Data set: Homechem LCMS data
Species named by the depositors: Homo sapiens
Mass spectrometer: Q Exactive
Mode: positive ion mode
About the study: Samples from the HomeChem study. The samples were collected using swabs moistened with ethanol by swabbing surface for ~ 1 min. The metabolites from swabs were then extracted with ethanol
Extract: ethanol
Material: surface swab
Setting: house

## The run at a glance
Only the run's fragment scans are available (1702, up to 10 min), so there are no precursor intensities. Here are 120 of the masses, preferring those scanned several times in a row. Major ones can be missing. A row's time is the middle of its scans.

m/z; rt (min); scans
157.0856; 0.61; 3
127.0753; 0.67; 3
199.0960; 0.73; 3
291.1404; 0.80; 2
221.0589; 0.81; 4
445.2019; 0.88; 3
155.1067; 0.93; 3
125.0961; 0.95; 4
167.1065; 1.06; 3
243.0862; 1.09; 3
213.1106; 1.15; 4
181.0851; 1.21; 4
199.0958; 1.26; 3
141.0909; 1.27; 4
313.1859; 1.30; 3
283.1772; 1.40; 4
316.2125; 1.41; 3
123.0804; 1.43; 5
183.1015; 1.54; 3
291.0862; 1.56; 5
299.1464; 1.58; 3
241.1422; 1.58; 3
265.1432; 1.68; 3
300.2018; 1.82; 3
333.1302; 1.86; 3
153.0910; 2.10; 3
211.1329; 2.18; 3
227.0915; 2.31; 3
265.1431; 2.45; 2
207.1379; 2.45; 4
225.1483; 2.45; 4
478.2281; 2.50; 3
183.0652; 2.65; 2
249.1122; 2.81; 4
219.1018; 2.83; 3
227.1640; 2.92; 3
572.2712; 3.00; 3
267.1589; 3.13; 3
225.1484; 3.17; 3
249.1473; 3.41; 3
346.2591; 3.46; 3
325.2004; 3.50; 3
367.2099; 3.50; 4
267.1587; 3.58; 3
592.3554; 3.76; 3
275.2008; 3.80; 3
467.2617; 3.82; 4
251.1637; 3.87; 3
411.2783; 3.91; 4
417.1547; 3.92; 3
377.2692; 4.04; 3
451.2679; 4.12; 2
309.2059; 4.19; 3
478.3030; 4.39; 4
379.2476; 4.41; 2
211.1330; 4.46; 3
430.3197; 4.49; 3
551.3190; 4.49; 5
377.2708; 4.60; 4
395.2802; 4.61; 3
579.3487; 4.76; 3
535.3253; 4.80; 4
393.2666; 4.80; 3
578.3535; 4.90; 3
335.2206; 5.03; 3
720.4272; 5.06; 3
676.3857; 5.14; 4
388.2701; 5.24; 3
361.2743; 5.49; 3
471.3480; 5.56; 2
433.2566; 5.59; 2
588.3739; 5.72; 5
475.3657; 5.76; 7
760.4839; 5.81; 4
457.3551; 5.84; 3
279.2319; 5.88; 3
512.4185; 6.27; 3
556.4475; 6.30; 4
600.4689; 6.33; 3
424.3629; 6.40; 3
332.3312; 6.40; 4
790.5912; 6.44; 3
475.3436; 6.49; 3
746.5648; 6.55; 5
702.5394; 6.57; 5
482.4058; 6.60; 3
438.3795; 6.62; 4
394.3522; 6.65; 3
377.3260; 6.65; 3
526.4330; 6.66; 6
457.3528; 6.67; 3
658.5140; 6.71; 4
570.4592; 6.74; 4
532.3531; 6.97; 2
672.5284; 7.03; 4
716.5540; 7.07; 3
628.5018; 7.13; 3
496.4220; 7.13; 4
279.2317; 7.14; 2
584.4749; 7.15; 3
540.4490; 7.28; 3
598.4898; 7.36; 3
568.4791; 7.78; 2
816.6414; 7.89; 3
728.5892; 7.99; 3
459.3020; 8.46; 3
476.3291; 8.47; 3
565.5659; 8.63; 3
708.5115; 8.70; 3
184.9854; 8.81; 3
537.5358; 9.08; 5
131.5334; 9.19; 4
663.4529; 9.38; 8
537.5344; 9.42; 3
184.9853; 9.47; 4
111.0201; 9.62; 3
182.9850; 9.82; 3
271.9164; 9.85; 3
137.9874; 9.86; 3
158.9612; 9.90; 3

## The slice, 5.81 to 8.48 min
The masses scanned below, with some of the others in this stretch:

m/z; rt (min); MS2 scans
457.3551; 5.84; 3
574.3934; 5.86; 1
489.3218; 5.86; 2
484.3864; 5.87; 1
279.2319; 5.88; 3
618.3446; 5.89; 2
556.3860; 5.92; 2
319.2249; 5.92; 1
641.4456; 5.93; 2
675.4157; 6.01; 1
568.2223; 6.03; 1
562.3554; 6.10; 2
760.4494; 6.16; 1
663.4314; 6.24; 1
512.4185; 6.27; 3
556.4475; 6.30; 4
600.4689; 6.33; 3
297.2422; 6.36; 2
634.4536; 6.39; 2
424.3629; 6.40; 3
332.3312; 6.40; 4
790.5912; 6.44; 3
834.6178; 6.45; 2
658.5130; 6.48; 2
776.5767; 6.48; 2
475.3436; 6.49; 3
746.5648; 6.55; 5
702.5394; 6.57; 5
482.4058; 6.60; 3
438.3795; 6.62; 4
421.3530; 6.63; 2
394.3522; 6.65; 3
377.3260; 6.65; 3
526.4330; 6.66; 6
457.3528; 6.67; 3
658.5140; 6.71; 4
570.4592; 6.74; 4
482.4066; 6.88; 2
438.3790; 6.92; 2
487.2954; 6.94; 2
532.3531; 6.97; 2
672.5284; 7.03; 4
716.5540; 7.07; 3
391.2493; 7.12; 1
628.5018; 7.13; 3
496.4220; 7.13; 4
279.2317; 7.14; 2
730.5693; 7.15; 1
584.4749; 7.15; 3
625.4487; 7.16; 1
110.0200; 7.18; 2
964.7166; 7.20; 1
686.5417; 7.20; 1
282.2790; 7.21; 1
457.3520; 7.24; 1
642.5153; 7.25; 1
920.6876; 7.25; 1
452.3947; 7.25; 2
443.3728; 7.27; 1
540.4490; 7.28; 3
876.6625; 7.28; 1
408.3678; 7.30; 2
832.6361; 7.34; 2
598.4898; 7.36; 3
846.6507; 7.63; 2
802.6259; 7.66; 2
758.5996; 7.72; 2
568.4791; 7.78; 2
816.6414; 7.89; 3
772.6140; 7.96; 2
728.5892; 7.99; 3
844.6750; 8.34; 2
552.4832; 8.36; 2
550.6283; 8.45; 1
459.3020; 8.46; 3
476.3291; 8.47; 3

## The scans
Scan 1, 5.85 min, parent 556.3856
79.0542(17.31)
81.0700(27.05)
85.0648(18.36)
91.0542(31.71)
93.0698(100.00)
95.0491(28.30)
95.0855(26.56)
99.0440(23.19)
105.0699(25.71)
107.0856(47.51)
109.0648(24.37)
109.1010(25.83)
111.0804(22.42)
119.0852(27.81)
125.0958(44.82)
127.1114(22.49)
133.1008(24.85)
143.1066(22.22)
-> Best ion formula, uncertain: C30H54NO8+. Another ion of the same compound would help confirm this.

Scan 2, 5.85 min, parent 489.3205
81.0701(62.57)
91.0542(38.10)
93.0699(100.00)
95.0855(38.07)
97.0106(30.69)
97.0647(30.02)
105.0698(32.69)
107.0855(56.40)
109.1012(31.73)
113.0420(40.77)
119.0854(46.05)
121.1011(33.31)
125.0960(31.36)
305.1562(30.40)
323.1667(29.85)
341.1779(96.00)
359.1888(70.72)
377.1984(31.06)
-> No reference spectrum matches. No formula scored well. Small ions: 119.0854 C9H11+, 107.0855 C8H11+, 93.0699 C7H9+, 91.0542 C7H7+, 81.0701 C6H9+. Often a marker: 91.0542 (benzyl or tropylium); isomers are possible.

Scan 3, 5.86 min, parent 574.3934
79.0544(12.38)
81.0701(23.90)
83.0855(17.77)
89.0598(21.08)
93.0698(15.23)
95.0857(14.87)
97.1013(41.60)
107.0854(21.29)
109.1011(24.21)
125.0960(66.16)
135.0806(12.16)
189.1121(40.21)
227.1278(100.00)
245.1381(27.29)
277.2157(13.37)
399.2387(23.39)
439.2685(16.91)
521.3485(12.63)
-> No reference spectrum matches. Tentative formulas, best first: C30H56NO9+, score 0.33. Small ions: 125.0960 C8H13O+, 109.1011 C8H13+, 107.0854 C8H11+, 97.1013 C7H13+, 81.0701 C6H9+.

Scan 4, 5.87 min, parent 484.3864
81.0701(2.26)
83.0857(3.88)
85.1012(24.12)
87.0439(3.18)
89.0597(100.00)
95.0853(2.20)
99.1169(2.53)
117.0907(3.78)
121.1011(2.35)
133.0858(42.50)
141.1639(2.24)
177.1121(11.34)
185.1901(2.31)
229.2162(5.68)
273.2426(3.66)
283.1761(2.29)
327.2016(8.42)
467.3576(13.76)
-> [M+NH4]+ of C24H50O8; a weak lead is CCCCCCCCCCOCCOCCOCCOCCOCCOCCOCCO or something close to it. Class: Organooxygen compounds.

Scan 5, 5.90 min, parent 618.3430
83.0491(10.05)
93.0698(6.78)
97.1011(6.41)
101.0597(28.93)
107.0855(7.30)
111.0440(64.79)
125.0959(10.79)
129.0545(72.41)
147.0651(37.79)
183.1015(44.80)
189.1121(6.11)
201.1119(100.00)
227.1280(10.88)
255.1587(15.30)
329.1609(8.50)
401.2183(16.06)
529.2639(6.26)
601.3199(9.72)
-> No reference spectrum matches. Tentative formulas, best first: C37H48NO7+, score 0.76. Small ions: 147.0651 C6H11O4+, 129.0545 C6H9O3+, 125.0959 C8H13O+, 111.0440 C6H7O2+, 101.0597 C5H9O2+.

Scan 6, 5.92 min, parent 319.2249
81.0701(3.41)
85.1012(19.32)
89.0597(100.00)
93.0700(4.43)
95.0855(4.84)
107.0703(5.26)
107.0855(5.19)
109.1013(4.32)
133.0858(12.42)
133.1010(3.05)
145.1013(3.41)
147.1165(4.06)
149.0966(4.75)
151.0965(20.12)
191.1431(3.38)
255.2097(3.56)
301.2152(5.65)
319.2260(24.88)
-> Best ion formula, uncertain: C18H32NaO3+. A better scan would help confirm this.

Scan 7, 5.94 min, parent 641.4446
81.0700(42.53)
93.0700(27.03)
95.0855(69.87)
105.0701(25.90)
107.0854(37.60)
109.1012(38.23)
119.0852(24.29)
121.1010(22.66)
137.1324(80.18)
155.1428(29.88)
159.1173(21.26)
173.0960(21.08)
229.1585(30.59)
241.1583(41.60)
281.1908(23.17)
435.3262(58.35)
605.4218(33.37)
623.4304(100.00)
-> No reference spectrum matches. Tentative formulas, best first: C40H57N4O3+, score 0.15. Mass differences fit 2 H2O to 605.4218. Small ions: 137.1324 C10H17+, 109.1012 C8H13+, 107.0854 C8H11+, 95.0855 C7H11+, 81.0700 C6H9+.

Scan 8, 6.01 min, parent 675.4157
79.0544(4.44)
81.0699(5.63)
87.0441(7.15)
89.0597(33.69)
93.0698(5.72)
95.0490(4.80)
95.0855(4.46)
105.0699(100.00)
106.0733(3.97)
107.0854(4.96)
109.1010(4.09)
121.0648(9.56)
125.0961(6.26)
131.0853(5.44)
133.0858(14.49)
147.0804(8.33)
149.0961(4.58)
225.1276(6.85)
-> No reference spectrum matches. Tentative formulas, best first: C31H63O15+, score 0.60. The first would be C31H62O15 as [M+H]+. Small ions: 133.0858 C6H13O3+, 121.0648 C8H9O+, 105.0699 C8H9+, 89.0597 C4H9O2+, 87.0441 C4H7O2+. Often a marker: 89.0597 (polyethylene glycol unit); isomers are possible.

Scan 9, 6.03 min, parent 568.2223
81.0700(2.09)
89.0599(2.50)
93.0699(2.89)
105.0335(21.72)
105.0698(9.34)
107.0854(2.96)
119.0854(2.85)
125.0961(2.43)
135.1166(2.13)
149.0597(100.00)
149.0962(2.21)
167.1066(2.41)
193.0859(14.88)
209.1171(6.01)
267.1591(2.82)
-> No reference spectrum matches. Tentative formulas, best first: C23H38NO15+, score 0.73. The first would be C23H34O15 as [M+NH4]+. Small ions: 105.0698 C8H9+.

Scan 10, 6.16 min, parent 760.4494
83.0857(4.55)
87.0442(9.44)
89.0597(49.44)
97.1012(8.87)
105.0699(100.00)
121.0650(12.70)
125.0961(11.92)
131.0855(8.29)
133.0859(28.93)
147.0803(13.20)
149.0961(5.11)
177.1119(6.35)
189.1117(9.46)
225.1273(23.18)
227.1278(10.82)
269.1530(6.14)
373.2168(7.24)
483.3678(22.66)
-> Best ion formula, uncertain: C33H71NNaO14S+. Another ion of the same compound would help confirm this.

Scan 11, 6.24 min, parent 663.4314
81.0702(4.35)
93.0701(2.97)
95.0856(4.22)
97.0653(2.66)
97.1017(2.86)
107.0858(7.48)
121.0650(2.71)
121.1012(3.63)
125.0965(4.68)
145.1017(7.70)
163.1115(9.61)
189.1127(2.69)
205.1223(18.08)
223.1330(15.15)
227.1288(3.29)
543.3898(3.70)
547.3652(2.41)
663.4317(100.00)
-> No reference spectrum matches. No formula scored well. Small ions: 163.1115 C11H15O+, 145.1017 C11H13+, 125.0965 C8H13O+, 107.0858 C8H11+, 81.0702 C6H9+.

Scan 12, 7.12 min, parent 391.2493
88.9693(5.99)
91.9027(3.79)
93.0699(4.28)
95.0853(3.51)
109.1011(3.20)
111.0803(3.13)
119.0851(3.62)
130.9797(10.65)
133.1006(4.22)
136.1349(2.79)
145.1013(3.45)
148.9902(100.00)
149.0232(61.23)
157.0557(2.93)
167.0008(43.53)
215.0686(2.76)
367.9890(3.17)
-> Likely formula C20H38O5S ([M+H]+, ion C20H39O5S+). A better scan would help confirm this.
Candidates for C20H38O5S [M+H]+, with the chance of each:
  CCCCC(CC)COC(=O)CS(=O)CC(=O)OCC(CC)CCCC (in silico), p=9%
  bis(2-ethylhexyl) 2-hydroxysulfanylbutanedioate, CCCCC(CC)COC(=O)CC(SO)C(=O)OCC(CC)CCCC, p=3%
  something else, p=88%

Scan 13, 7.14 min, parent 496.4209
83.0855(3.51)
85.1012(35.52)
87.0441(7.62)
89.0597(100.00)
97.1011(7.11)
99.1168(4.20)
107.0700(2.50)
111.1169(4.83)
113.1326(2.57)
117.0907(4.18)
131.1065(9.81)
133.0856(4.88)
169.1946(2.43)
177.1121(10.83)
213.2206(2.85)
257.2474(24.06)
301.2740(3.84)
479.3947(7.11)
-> Fragments: 257.2474 C16H33O2+, 85.1012 C6H13+. [M+NH4]+ of C26H54O7; a weak lead is 3,6,9,12,15,18-Hexaoxadotriacontan-1-ol, CCCCCCCCCCCCCCOCCOCCOCCOCCOCCOCCO or something close to it. Class: Organooxygen compounds.
Candidates for C26H54O7 [M+NH4]+, with the chance of each:
  3,6,9,12,15,18-Hexaoxadotriacontan-1-ol, CCCCCCCCCCCCCCOCCOCCOCCOCCOCCOCCO, p=29%
  CCCCCCCCCCCCOCCOCCOCCOCCOCC(C)OCC(C)O (in silico), p=4%
  something else, p=67%

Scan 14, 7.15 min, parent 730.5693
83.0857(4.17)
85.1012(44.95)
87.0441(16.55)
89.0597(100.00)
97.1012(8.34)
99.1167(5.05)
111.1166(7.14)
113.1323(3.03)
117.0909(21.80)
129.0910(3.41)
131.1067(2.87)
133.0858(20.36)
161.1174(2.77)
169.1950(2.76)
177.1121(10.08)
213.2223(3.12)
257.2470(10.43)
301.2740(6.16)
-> [M+NH4]+ of C37H76O12; a weak lead is CCCCCCCCCCCCCCCOCCOCCOCCOCCOCCOCCOCCOCCOCCOCCOCCO or something close to it. Class: Organooxygen compounds.
Candidates for C37H76O12 [M+NH4]+, with the chance of each:
  CCCCCCCCCCCCCCCOCCOCCOCCOCCOCCOCCOCCOCCOCCOCCOCCO, p=41%
  something else, p=59%

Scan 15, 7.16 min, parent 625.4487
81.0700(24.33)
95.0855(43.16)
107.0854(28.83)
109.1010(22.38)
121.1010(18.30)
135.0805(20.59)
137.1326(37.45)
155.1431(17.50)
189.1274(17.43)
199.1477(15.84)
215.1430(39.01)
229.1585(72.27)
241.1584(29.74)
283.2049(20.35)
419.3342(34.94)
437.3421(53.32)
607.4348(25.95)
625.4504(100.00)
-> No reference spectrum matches. Tentative formulas, best first: C39H61O6+, score 0.60. The first would be C39H60O6 as [M+H]+. If C39H61O6+: peaks explained: 437.3421 C30H45O2+, 229.1585 C16H21O+, 215.1430 C15H19O+, 95.0855 C7H11+.

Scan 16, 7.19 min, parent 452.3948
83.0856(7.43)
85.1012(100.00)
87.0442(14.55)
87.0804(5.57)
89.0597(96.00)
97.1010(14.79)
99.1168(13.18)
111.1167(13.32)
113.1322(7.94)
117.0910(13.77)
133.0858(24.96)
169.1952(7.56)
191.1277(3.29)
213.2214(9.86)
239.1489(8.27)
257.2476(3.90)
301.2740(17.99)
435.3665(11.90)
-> [M+NH4]+ of C24H50O6; a weak lead is CCCCCCCCCCCCCCOCCOCCOCCOCCOCCO or something close to it. Class: Organooxygen compounds.

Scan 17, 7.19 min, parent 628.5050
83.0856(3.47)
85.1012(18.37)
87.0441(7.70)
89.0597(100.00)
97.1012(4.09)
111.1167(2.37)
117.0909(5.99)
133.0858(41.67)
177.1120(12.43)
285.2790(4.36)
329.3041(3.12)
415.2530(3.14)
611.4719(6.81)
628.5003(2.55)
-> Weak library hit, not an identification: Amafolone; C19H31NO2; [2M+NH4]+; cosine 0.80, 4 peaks. No formula scored well. Small ions: 133.0858 C6H13O3+, 117.0909 C6H13O2+, 89.0597 C4H9O2+, 87.0441 C4H7O2+, 85.1012 C6H13+. Often a marker: 133.0858 (polyethylene glycol unit), 89.0597 (polyethylene glycol unit); isomers are possible.

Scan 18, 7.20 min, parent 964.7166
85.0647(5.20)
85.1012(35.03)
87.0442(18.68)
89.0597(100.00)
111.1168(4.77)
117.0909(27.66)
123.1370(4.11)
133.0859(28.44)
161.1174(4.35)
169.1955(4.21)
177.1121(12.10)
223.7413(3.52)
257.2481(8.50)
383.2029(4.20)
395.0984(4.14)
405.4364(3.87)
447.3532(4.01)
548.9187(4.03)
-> Fragment formulas: 133.0859 C6H13O3+, 117.0909 C6H13O2+, 89.0597 C4H9O2+, 85.1012 C6H13+. [M+NH4]+ of C48H98O17; a weak lead is CCCCCCCCCCCCCCCCOCCOCCOCCOCCOCCOCCOCCOCCOCCOCCOCCOCCOCCOCCOCCOCCO or something close to it. Class: Organooxygen compounds.

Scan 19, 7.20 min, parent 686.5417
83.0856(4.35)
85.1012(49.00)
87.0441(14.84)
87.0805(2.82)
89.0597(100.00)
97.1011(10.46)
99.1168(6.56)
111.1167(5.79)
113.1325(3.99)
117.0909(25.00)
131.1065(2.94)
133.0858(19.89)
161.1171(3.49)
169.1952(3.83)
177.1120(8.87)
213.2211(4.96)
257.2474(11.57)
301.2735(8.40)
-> Fragment formulas: 117.0909 C6H13O2+, 89.0597 C4H9O2+, 85.1012 C6H13+. [M+NH4]+ of C35H72O11; a weak lead is CCCCCCCCCCCCCCCOCCOCCOCCOCCOCCOCCOCCOCCOCCOCCO or something close to it. Class: Organooxygen compounds.

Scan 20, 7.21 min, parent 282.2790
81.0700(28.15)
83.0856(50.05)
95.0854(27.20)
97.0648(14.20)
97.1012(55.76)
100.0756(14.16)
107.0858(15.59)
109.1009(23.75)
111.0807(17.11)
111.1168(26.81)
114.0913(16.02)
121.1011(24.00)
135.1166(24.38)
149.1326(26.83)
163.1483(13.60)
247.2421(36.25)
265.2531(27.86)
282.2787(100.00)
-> A weak lead: FA 18:1 amide, C18H35NO, [M+H]+.

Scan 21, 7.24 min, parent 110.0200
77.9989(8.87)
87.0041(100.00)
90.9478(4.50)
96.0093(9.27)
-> Reads as inorganic or metal-containing ion.

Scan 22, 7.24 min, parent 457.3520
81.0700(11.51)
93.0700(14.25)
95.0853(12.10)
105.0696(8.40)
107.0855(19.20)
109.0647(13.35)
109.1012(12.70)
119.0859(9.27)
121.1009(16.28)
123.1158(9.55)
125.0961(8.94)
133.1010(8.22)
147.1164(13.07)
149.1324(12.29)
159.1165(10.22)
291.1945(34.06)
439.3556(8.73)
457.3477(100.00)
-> Likely formula C24H50O6 ([M+Na]+, ion C24H50NaO6+). Another ion of the same compound would help confirm this.

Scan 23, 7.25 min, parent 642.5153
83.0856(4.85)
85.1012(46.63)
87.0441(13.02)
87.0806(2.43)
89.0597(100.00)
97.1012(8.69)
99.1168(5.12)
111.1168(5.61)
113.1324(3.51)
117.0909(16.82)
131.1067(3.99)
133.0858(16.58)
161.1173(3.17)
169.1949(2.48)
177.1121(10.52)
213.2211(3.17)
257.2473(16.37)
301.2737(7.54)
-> Likely formula C33H68O10 ([M+NH4]+, ion C33H72NO10+). Class: Organooxygen compounds.
Candidates for C33H68O10 [M+NH4]+, with the chance of each:
  CCCCCCCCCCCCOCCOCCOCCOCCOCCOCCOCCOCCOCCOC(C)C, p=17%
  something else, p=83%

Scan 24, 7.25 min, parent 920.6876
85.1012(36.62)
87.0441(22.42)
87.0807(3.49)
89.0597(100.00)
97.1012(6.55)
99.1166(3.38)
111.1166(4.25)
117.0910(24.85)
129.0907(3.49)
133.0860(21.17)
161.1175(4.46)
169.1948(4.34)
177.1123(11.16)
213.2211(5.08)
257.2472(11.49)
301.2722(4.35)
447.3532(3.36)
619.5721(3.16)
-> [M+NH4]+ of C46H94O16; a weak lead is CCCCCCCCCCCCCCCCOCCOCCOCCOCCOCCOCCOCCOCCOCCOCCOCCOCCOCCOCCOCCO or something close to it. Class: Organooxygen compounds.
Candidates for C46H94O16 [M+NH4]+, with the chance of each:
  CCCCCCCCCCCCCCCCOCCOCCOCCOCCOCCOCCOCCOCCOCCOCCOCCOCCOCCOCCOCCO, p=37%
  something else, p=63%

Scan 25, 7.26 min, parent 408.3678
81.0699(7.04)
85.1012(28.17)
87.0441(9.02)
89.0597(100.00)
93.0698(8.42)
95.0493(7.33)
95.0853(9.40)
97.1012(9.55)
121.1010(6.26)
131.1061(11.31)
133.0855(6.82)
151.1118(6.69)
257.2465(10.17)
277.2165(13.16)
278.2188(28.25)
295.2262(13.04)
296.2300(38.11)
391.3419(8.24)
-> [M+NH4]+ of C22H46O5; a weak lead is 2-[2-[2-(2-tetradecoxyethoxy)ethoxy]ethoxy]ethanol, CCCCCCCCCCCCCCOCCOCCOCCOCCO or something close to it. Class: Organooxygen compounds. A better scan would help confirm this.

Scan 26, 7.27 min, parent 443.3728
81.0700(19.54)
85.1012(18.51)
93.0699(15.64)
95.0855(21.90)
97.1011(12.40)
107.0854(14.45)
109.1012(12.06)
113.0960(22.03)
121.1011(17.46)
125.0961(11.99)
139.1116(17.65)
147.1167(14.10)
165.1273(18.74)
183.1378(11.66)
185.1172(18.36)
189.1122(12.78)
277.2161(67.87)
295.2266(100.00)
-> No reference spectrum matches. Tentative formulas, best first: C26H51O5+, score 0.49. Small ions: 165.1273 C11H17O+, 113.0960 C7H13O+, 95.0855 C7H11+, 85.1012 C6H13+, 81.0700 C6H9+.

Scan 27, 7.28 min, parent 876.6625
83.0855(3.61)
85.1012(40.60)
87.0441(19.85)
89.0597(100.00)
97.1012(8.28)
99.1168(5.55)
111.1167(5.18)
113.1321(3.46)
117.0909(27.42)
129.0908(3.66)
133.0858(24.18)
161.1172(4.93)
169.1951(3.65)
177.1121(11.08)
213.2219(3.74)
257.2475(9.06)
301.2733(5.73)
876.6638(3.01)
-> [M+NH4]+ of C44H90O15; a weak lead is CCCCCCCCCCCCCCCCOCCOCCOCCOCCOCCOCCOCCOCCOCCOCCOCCOCCOCCOCCO or something close to it. Class: Organooxygen compounds.
Candidates for C44H90O15 [M+NH4]+, with the chance of each:
  CCCCCCCCCCCCCCCCOCCOCCOCCOCCOCCOCCOCCOCCOCCOCCOCCOCCOCCOCCO, p=43%
  something else, p=57%

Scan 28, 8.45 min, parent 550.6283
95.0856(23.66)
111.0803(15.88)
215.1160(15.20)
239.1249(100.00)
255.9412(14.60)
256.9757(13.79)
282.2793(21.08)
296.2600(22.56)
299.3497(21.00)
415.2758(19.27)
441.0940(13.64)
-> Best ion formula, uncertain: C38H80N+. Some main peaks are unassigned, so the spectrum may be mixed.

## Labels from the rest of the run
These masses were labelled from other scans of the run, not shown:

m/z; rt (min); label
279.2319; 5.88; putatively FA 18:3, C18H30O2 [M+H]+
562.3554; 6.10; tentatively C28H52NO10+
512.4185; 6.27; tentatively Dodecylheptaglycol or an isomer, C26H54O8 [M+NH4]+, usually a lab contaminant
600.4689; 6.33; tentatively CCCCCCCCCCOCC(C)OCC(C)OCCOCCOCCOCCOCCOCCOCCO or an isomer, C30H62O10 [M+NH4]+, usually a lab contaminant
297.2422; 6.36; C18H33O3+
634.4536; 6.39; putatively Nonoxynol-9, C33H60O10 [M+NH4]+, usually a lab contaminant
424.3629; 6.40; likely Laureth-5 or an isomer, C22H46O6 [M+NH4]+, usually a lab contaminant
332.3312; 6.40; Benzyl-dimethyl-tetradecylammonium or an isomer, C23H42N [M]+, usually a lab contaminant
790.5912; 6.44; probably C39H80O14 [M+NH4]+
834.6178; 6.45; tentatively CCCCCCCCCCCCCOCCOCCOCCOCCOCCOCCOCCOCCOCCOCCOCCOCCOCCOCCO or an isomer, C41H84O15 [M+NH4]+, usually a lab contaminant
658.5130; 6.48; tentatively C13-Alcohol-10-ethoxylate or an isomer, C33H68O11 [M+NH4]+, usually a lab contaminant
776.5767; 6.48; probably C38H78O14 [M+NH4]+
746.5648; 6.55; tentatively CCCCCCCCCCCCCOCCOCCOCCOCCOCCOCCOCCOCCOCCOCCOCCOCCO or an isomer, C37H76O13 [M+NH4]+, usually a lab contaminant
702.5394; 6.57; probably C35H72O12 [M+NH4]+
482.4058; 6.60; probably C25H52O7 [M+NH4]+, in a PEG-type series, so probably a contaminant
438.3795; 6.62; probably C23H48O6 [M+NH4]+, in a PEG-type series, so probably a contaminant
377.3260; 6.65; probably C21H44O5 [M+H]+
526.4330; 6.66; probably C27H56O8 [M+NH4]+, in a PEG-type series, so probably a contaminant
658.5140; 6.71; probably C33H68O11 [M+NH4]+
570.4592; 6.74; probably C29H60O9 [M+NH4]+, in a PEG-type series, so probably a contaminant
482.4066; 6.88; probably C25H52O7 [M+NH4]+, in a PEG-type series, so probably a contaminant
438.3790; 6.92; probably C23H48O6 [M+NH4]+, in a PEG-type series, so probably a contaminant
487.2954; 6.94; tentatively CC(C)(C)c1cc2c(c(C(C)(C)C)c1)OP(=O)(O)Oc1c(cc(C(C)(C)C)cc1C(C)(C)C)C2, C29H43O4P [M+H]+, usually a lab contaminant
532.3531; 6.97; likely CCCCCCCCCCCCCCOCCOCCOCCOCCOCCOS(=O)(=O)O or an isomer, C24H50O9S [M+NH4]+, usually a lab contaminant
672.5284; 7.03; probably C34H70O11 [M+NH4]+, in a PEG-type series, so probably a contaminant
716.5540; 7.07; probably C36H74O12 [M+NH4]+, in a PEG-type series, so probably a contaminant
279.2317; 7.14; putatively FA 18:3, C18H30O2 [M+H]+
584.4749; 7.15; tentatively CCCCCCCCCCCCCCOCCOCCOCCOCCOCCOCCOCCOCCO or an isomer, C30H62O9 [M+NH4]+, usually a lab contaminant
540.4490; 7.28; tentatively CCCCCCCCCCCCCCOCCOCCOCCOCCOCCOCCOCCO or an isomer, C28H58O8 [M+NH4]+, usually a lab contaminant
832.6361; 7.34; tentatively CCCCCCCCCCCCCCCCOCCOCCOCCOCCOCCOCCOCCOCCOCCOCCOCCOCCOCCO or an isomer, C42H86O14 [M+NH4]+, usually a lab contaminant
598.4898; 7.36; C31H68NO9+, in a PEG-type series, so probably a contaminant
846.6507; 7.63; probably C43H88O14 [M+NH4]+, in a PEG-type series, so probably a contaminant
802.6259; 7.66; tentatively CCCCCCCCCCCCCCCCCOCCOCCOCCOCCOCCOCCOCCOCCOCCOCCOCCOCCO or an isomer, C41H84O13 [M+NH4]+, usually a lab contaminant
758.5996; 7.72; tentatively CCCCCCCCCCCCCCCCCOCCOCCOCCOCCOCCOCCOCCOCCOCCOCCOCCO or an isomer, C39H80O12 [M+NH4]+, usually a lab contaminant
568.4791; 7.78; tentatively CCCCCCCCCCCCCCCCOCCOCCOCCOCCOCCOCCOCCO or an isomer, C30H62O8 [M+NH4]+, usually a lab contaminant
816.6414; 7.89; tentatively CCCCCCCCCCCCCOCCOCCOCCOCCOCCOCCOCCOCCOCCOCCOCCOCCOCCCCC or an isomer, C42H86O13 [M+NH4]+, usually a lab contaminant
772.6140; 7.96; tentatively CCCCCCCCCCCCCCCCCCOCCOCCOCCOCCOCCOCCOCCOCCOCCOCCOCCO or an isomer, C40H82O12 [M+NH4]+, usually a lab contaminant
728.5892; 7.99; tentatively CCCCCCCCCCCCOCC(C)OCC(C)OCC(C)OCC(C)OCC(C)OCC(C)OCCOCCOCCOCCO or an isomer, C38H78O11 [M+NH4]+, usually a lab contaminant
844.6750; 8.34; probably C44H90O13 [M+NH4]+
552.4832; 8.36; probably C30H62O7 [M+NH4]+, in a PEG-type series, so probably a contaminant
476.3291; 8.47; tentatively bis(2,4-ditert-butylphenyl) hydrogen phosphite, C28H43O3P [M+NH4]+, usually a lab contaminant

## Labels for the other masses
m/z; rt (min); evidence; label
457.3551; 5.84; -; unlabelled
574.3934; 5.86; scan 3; unlabelled
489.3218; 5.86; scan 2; unlabelled
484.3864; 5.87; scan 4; tentatively CCCCCCCCCCOCCOCCOCCOCCOCCOCCOCCO or an isomer, C24H50O8 [M+NH4]+, usually a lab contaminant
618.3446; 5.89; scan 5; unlabelled
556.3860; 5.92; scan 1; tentatively C30H54NO8+
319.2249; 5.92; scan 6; tentatively C18H32NaO3+
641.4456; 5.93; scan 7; unlabelled
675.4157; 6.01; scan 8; unlabelled
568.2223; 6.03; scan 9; unlabelled
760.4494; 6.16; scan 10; tentatively C33H71NNaO14S+
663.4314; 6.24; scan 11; unlabelled
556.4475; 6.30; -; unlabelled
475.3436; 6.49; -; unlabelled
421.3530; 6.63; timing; probably [M+H]+ of the molecule that gives 438.3795 (C23H48O6), in a PEG-type series, so probably a contaminant
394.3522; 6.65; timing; probably [M+NH4]+ of the molecule that gives 377.3260 (C21H44O5)
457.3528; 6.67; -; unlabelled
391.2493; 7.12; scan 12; probably C20H38O5S [M+H]+
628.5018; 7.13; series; probably a PEG-type polymer or detergent, one of a series with steps of C2H4O
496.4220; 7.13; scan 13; tentatively 3,6,9,12,15,18-Hexaoxadotriacontan-1-ol or an isomer, C26H54O7 [M+NH4]+, usually a lab contaminant
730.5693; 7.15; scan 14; tentatively CCCCCCCCCCCCCCCOCCOCCOCCOCCOCCOCCOCCOCCOCCOCCOCCO or an isomer, C37H76O12 [M+NH4]+, usually a lab contaminant
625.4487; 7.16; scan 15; unlabelled
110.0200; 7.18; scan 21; probably an inorganic or metal-containing ion
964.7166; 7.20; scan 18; tentatively CCCCCCCCCCCCCCCCOCCOCCOCCOCCOCCOCCOCCOCCOCCOCCOCCOCCOCCOCCOCCOCCO or an isomer, C48H98O17 [M+NH4]+, usually a lab contaminant
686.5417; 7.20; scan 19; tentatively CCCCCCCCCCCCCCCOCCOCCOCCOCCOCCOCCOCCOCCOCCOCCO or an isomer, C35H72O11 [M+NH4]+, usually a lab contaminant
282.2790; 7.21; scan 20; tentatively FA 18:1 amide, C18H35NO [M+H]+, usually a lab contaminant
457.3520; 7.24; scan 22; probably C24H50O6 [M+Na]+
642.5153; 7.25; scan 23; probably C33H68O10 [M+NH4]+, in a PEG-type series, so probably a contaminant
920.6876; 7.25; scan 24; tentatively CCCCCCCCCCCCCCCCOCCOCCOCCOCCOCCOCCOCCOCCOCCOCCOCCOCCOCCOCCOCCO or an isomer, C46H94O16 [M+NH4]+, usually a lab contaminant
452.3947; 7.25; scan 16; tentatively CCCCCCCCCCCCCCOCCOCCOCCOCCOCCO or an isomer, C24H50O6 [M+NH4]+, usually a lab contaminant
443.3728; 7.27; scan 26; unlabelled
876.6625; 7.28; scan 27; tentatively CCCCCCCCCCCCCCCCOCCOCCOCCOCCOCCOCCOCCOCCOCCOCCOCCOCCOCCOCCO or an isomer, C44H90O15 [M+NH4]+, usually a lab contaminant
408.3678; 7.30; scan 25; tentatively 2-[2-[2-(2-tetradecoxyethoxy)ethoxy]ethoxy]ethanol or an isomer, C22H46O5 [M+NH4]+, usually a lab contaminant
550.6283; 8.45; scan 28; tentatively C38H80N+ (the spectrum may be mixed)
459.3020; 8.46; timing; probably [M+H]+ of the molecule that gives 476.3291 (C28H43O3P), usually a lab contaminant

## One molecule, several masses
- At 6.62 min, 2 masses probably come from one molecule, C23H48O6, in a PEG-type series, so probably a contaminant: 438.3795 [M+NH4]+ and 421.3530 [M+H]+.
- At 6.65 min, 2 masses probably come from one molecule, C21H44O5: 377.3260 [M+H]+ and 394.3522 [M+NH4]+.
- At 8.47 min, 2 masses probably come from one molecule, tentatively bis(2,4-ditert-butylphenyl) hydrogen phosphite (C28H43O3P), usually a lab contaminant: 476.3291 [M+NH4]+ and 459.3020 [M+H]+.